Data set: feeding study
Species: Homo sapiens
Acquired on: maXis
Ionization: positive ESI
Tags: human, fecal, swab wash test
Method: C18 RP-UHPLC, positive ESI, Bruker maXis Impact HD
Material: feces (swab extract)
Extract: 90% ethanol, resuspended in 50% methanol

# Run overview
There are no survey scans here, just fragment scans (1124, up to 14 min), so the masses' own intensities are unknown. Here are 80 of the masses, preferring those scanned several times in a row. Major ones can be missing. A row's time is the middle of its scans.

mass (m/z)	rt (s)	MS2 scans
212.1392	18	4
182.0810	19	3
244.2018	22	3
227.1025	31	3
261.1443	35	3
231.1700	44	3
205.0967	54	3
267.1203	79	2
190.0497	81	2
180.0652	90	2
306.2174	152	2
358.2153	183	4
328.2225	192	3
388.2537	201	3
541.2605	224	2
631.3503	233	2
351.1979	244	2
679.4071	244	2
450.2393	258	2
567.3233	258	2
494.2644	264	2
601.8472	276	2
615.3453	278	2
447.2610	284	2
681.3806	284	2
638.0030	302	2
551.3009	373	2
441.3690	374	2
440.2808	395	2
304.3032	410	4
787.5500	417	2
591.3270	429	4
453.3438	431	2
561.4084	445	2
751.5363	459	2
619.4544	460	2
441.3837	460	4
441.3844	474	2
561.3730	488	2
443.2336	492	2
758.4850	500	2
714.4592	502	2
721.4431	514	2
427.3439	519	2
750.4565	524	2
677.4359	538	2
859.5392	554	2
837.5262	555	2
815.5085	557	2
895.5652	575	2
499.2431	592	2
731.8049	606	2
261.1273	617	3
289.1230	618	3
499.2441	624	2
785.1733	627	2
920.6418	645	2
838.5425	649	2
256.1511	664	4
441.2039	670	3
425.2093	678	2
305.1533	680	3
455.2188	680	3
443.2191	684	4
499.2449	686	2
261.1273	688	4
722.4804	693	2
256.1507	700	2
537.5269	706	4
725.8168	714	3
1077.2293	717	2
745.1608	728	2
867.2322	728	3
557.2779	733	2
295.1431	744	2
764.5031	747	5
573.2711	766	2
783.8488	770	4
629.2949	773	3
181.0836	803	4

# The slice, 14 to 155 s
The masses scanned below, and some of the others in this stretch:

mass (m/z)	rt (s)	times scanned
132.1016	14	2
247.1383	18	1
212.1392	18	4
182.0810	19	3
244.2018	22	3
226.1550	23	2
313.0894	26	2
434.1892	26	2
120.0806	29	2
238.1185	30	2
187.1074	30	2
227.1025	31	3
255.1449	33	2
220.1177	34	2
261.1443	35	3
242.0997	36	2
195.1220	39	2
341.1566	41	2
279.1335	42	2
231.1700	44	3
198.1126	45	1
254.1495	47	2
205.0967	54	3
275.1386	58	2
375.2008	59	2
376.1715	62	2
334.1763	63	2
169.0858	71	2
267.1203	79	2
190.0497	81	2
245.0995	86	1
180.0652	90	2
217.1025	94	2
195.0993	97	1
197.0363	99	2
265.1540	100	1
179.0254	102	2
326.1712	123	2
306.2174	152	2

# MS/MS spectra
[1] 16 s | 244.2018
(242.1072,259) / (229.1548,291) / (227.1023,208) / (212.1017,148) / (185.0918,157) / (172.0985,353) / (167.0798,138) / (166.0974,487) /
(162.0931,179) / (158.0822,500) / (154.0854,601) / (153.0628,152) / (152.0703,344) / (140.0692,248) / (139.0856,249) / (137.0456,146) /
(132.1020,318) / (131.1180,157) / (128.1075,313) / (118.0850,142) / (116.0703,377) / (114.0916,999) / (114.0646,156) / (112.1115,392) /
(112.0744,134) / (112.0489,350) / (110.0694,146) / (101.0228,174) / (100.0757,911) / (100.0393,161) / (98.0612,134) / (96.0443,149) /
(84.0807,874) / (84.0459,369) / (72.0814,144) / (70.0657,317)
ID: Ion formula C12H26N3O2+; adduct and structure open. This scan alone may not settle the call.

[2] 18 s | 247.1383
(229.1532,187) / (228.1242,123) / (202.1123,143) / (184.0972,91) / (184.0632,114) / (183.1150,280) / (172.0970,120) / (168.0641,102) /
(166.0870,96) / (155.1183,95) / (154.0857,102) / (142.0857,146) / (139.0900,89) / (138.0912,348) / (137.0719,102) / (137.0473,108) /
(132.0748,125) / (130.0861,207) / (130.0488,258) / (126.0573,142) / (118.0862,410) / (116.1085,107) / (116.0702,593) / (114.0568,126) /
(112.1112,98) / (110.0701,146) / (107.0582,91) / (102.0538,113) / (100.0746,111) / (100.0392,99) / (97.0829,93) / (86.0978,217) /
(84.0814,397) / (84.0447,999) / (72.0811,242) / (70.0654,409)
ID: Fragments with one fitting formula: 172.0970 C8H14NO3+, 142.0857 C7H12NO2+, 130.0861 C6H12NO2+, 118.0862 C5H12NO2+, 116.0702 C5H10NO2+, 100.0392 C4H6NO2+.

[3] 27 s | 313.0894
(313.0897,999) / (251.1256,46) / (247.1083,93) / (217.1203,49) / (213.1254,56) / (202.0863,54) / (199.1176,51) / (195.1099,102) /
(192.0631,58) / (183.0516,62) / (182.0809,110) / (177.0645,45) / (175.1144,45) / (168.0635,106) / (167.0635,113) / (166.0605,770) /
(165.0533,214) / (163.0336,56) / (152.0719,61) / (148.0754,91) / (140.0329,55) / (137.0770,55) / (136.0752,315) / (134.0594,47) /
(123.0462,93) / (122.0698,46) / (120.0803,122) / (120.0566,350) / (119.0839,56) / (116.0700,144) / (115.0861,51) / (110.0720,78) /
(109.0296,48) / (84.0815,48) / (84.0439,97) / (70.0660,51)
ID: Fragments with one fitting formula: 136.0752 C8H10NO+, 120.0803 C8H10N+, 116.0700 C5H10NO2+, 115.0861 C5H11N2O+, 84.0439 C4H6NO+.

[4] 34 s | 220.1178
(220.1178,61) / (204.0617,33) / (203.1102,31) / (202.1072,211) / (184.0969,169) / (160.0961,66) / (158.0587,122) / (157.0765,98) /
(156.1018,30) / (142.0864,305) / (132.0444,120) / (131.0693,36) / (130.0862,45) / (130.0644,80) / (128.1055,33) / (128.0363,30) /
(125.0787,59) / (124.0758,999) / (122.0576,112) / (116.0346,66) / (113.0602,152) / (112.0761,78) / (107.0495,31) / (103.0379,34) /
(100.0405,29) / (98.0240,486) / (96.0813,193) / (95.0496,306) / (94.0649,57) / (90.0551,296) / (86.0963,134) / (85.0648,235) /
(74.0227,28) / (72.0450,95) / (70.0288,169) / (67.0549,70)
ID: Formula C9H17NO5, ion [M+H]+. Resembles pantothenic acid (CC(C)(CO)C(O)C(=O)NCCC(=O)O) but not peak for peak; possibly an isomer. (Organic oxygen compounds / Organooxygen compounds).
Peak assignments: 220.1178 = precursor; 202.1072 = C9H16NO4+ (loss of H2O); 184.0969 = C9H14NO3+ (loss of 2 H2O); 160.0961 = C7H14NO3+ (loss of C2H4O2); 156.1018 = C8H14NO2+ (loss of CH2O2 + H2O); 142.0864 = C7H12NO2+ (loss of C2H6O3); 124.0758 = C7H10NO+; 116.0346 = C4H6NO3+ (loss of C5H12O2); 113.0602 = C6H9O2+ (loss of C3H9NO3); 112.0761 = C6H10NO+ (loss of C3H8O4); 98.0240 = C4H4NO2+; 96.0813 = C6H10N+ (loss of C3H8O5); 95.0496 = C6H7O+; 90.0551 = C3H8NO2+ (loss of C6H10O3); 86.0963 = C5H12N+ (loss of C4H6O5); 85.0648 = C5H9O+ (loss of C4H9NO4); 74.0227 = C2H4NO2+ (loss of C7H14O3); 72.0450 = C3H6NO+ (loss of C6H12O4); 70.0288 = C3H4NO+ (loss of C6H14O4); 67.0549 = C5H7+ (loss of C4H11NO5)

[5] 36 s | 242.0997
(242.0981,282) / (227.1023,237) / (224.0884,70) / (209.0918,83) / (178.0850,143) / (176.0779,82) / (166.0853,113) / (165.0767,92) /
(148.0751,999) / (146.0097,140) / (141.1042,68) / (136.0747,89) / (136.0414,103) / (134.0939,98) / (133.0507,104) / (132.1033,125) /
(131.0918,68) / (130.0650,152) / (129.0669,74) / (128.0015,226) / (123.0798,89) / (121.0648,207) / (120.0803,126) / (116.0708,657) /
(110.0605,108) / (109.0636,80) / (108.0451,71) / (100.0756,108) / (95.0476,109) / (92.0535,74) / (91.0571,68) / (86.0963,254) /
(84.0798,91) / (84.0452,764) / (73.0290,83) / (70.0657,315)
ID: Comes out with scan 4, and together they fit one molecule, C9H17NO5, as [M+H]+ there and [M+Na]+ here. Tentatively pantothenic acid, CC(C)(CO)C(O)C(=O)NCCC(=O)O (C9H17NO5, [M+Na]+). Another ion of the same compound would help confirm this. Confidence 0.61.
Peak assignments: 242.0981 = precursor; 224.0884 = C9H15NNaO4+ (loss of H2O); 166.0853 = C9H12NO2+; 148.0751 = C9H10NO+; 136.0747 = C8H10NO+; 134.0939 = C7H13NNa+ (loss of C2H4O5); 130.0650 = C9H8N+; 123.0798 = C8H11O+; 121.0648 = C8H9O+; 120.0803 = C8H10N+; 116.0708 = C5H10NO2+ (loss of C4H7NaO3); 110.0605 = C6H8NO+; 109.0636 = C7H9O+; 108.0451 = C6H6NO+; 100.0756 = C5H10NO+ (loss of C4H7NaO4); 86.0963 = C5H12N+ (loss of C4H5NaO5); 84.0798 = C5H10N+ (loss of C4H7NaO5); 73.0290 = C3H5O2+ (loss of C6H12NNaO3); 70.0657 = C4H8N+ (loss of C5H9NaO5)

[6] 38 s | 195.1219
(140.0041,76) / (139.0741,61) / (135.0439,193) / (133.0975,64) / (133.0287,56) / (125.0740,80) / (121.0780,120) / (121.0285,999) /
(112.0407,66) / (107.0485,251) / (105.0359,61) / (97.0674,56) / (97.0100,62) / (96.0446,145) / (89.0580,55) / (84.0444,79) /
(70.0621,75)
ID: Fragments with one fitting formula: 84.0444 C4H6NO+.

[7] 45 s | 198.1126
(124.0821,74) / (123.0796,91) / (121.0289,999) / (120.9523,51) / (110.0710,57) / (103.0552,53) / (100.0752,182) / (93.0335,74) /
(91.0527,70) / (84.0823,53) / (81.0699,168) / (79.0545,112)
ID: Tentative composition C10H16NO3+. Another ion of the same compound would help confirm this. Confidence 0.76.
Peak assignments: 123.0796 = C8H11O+ (loss of C2H5NO2); 121.0289 = C7H5O2+; 100.0752 = C5H10NO+ (loss of C5H6O2); 93.0335 = C6H5O+ (loss of C4H11NO2); 81.0699 = C6H9+ (loss of C4H7NO3); 79.0545 = C6H7+ (loss of C4H9NO3)

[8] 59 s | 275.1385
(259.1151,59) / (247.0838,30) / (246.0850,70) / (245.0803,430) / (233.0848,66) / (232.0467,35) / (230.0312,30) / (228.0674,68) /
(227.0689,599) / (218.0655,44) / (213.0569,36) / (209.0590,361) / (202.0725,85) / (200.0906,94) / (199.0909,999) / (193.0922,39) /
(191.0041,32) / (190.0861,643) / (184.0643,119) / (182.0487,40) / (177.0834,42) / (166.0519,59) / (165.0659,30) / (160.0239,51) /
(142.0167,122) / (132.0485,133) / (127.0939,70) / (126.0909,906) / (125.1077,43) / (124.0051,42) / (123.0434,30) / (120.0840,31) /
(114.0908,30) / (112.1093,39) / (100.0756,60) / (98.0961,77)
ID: Fragments with one fitting formula: 126.0909 C7H12NO+, 100.0756 C5H10NO+, 98.0961 C6H12N+.

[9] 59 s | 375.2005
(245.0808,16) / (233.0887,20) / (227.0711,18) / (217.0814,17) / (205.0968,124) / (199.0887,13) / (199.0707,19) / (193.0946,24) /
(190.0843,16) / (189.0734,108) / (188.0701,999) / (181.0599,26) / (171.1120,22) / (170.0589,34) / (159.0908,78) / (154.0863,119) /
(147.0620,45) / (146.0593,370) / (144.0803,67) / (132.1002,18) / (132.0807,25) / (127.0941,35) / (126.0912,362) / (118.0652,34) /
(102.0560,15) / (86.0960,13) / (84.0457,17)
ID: Tentative composition C18H31O8+. The call may need more than this one scan. Much of the strong signal is not assigned to this ion.

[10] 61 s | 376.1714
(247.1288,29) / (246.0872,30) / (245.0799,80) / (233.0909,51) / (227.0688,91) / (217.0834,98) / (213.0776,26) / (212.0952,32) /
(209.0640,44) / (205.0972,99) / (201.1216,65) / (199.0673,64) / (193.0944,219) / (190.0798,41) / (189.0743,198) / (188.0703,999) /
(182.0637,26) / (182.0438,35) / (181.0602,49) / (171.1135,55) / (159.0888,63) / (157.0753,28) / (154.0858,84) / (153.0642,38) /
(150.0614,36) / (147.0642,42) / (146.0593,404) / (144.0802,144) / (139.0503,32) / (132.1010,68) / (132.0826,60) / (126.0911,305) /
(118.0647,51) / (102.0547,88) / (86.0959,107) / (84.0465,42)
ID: Tentative composition C15H26N3O8+. The call may need more than this one scan. Confidence 0.59.
Candidates for C15H25N3O8 [M+H]+, with the chance of each: 0.10 Val-Glu-Glu, CC(C)C(N)C(=O)NC(CCC(=O)O)C(=O)NC(CCC(=O)O)C(=O)O; 0.90 other
Peak assignments: 245.0799 = C14H13O4+; 233.0909 = C12H13N2O3+; 205.0972 = C11H13N2O2+; 188.0703 = C11H10NO2+; 181.0602 = C8H9N2O3+ (loss of C7H17NO5); 154.0858 = C8H12NO2+; 146.0593 = C9H8NO+; 144.0802 = C10H10N+; 132.1010 = C6H14NO2+; 126.0911 = C7H12NO+; 118.0647 = C8H8N+; 102.0547 = C4H8NO2+; 86.0959 = C5H12N+

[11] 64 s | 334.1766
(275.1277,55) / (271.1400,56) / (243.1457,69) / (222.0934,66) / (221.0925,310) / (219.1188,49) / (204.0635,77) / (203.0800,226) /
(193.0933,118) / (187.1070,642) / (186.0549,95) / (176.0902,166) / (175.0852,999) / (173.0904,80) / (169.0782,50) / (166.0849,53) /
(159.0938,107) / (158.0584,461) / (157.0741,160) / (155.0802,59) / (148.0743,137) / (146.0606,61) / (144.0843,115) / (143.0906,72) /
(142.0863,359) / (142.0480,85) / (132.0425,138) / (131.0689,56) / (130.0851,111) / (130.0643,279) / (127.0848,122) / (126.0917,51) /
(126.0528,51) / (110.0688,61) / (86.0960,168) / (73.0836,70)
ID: Fragments with one fitting formula: 142.0863 C7H12NO2+, 130.0643 C9H8N+, 126.0917 C7H12NO+, 86.0960 C5H12N+.

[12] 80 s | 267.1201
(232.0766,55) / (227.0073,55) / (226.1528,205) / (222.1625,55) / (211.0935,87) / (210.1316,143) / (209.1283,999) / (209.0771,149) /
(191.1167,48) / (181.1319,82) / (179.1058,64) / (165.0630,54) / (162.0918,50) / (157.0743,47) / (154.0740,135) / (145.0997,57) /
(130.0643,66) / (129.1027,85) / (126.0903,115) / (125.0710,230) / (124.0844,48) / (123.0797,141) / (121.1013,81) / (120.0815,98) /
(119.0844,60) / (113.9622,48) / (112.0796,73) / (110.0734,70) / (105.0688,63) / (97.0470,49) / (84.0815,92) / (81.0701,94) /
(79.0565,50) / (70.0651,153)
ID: Fragments with one fitting formula: 130.0643 C9H8N+, 125.0710 C6H9N2O+, 121.1013 C9H13+, 81.0701 C6H9+, 70.0651 C4H8N+.

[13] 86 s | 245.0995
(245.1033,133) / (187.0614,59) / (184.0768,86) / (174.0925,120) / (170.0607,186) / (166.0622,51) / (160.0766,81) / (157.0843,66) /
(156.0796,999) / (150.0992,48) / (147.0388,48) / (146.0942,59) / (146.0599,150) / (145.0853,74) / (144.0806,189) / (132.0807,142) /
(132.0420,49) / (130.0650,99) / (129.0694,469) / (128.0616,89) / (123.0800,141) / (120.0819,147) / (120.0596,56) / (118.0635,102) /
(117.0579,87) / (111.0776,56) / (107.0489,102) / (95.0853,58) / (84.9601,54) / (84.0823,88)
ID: Fragments with one fitting formula: 129.0694 C10H9+, 107.0489 C7H7O+, 95.0853 C7H11+.

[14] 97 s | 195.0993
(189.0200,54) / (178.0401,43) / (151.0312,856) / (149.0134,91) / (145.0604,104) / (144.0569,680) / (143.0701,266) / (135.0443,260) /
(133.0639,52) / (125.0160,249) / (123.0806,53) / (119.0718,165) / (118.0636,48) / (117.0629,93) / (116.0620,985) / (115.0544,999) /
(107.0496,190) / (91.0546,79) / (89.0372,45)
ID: Fragments with one fitting formula: 143.0701 C7H11O3+, 123.0806 C8H11O+.

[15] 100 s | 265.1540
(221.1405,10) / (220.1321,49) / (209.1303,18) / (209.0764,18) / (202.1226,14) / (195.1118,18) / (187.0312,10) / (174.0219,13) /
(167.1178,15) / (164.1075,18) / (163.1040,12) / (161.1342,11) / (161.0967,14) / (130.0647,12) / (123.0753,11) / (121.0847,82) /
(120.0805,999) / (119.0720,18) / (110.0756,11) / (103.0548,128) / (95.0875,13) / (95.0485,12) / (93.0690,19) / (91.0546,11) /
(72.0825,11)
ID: Likely Phenylalanylvaline, CC(C)C(NC(=O)C(N)Cc1ccccc1)C(=O)O or a close isomer (C14H20N2O3, [M+H]+). Confidence 0.76. Class: Carboxylic acids and derivatives.
Peak assignments: 220.1321 = C13H18NO2+ (loss of CH3NO); 120.0805 = C8H10N+ (loss of C6H11NO3); 103.0548 = C8H7+ (loss of C6H14N2O3)

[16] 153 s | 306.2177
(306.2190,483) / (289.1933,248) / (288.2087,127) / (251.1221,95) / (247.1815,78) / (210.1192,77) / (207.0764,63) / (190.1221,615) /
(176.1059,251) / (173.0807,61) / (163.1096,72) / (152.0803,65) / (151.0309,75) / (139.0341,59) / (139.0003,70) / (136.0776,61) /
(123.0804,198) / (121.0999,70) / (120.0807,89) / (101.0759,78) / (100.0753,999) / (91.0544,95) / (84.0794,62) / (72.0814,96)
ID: Ion C17H28N3O2+, likely [M+H]+ of C17H27N3O2; structure open. Confidence 0.80.
Peak assignments: 306.2190 = precursor; 190.1221 = C12H16NO+ (loss of C5H12N2O); 176.1059 = C11H14NO+ (loss of C6H14N2O); 123.0804 = C8H11O+ (loss of C9H17N3O); 121.0999 = C9H13+ (loss of C8H15N3O2); 120.0807 = C8H10N+ (loss of C9H18N2O2); 100.0753 = C5H10NO+; 91.0544 = C7H7+; 72.0814 = C4H10N+

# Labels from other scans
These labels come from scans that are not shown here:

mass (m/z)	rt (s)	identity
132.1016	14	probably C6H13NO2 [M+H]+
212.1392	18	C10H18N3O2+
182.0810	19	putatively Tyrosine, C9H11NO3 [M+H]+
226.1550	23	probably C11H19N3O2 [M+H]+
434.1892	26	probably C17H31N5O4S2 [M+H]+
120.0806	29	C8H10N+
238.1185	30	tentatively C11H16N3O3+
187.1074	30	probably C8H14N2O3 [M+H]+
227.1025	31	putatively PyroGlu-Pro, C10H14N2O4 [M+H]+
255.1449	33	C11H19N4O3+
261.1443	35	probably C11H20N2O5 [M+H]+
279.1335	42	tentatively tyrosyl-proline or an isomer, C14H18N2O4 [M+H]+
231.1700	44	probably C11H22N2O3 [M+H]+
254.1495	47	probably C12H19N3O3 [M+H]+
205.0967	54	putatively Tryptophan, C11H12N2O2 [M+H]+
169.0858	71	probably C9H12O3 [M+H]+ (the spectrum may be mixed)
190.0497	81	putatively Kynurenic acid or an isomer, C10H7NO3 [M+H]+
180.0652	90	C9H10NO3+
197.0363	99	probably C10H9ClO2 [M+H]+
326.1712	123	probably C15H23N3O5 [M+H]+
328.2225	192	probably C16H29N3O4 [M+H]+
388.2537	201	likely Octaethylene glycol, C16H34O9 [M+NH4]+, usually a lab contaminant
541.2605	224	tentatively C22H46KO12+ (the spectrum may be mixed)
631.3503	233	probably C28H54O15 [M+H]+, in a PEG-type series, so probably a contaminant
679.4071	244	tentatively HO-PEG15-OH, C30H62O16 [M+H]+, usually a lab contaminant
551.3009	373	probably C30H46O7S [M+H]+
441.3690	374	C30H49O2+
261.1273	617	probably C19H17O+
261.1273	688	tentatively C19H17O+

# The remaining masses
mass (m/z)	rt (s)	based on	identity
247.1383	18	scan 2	unknown
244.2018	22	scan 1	probably C12H26N3O2+
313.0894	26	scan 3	unknown
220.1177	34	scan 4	tentatively pantothenic acid or an isomer, C9H17NO5 [M+H]+
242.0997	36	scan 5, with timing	probably [M+Na]+ of the molecule that gives 220.1177 (tentatively pantothenic acid or an isomer)
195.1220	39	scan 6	unknown
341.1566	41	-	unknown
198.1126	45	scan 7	tentatively C10H16NO3+
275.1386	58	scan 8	unknown
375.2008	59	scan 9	tentatively C18H31O8+ (the spectrum may be mixed)
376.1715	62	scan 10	tentatively C15H26N3O8+
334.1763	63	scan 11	unknown
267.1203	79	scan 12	unknown
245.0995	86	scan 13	unknown
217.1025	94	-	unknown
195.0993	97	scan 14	unknown
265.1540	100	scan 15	likely Phenylalanylvaline or an isomer, C14H20N2O3 [M+H]+
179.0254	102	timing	probably [M+H-H2O]+ of the molecule that gives 197.0363 (C10H9ClO2)
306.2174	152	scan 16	probably C17H27N3O2 [M+H]+
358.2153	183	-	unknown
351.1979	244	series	probably a PEG-type polymer or detergent, one of a series with steps of C2H4O
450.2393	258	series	probably a PEG-type polymer or detergent, one of a series with steps of C2H4O
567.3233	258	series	probably a PEG-type polymer or detergent, one of a series with steps of C2H4O
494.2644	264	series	probably a PEG-type polymer or detergent, one of a series with steps of C2H4O
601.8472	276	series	probably a PEG-type polymer or detergent, one of a series with steps of C2H4O
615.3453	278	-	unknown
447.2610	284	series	probably a PEG-type polymer or detergent, one of a series with steps of C2H4O
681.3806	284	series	probably a PEG-type polymer or detergent, one of a series with steps of C2H4O
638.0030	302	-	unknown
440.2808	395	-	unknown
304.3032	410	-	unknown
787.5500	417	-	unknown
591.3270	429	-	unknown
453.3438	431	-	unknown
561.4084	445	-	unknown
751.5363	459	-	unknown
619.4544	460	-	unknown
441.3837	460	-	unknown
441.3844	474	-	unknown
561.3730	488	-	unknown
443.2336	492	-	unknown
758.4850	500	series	probably a PEG-type polymer or detergent, one of a series with steps of C2H4O
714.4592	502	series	probably a PEG-type polymer or detergent, one of a series with steps of C2H4O
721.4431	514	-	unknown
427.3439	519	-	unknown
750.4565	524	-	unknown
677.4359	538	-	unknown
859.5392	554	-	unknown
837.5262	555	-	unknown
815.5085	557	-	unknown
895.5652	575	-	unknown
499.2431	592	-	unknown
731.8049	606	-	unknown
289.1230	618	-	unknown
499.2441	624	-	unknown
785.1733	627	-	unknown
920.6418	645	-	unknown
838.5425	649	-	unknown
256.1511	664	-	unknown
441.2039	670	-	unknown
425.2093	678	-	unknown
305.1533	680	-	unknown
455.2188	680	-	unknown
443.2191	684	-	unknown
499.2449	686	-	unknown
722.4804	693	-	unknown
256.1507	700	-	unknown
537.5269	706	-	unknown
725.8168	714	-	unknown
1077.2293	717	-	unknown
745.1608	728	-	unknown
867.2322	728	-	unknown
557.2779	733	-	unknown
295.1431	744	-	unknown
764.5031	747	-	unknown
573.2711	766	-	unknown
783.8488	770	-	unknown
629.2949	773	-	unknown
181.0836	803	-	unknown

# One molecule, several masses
- At 34 s, 2 masses probably come from one molecule, tentatively pantothenic acid or an isomer (C9H17NO5): 220.1177 [M+H]+ and 242.0997 [M+Na]+.
- At 99 s, 2 masses probably come from one molecule, C10H9ClO2: 197.0363 [M+H]+ and 179.0254 [M+H-H2O]+.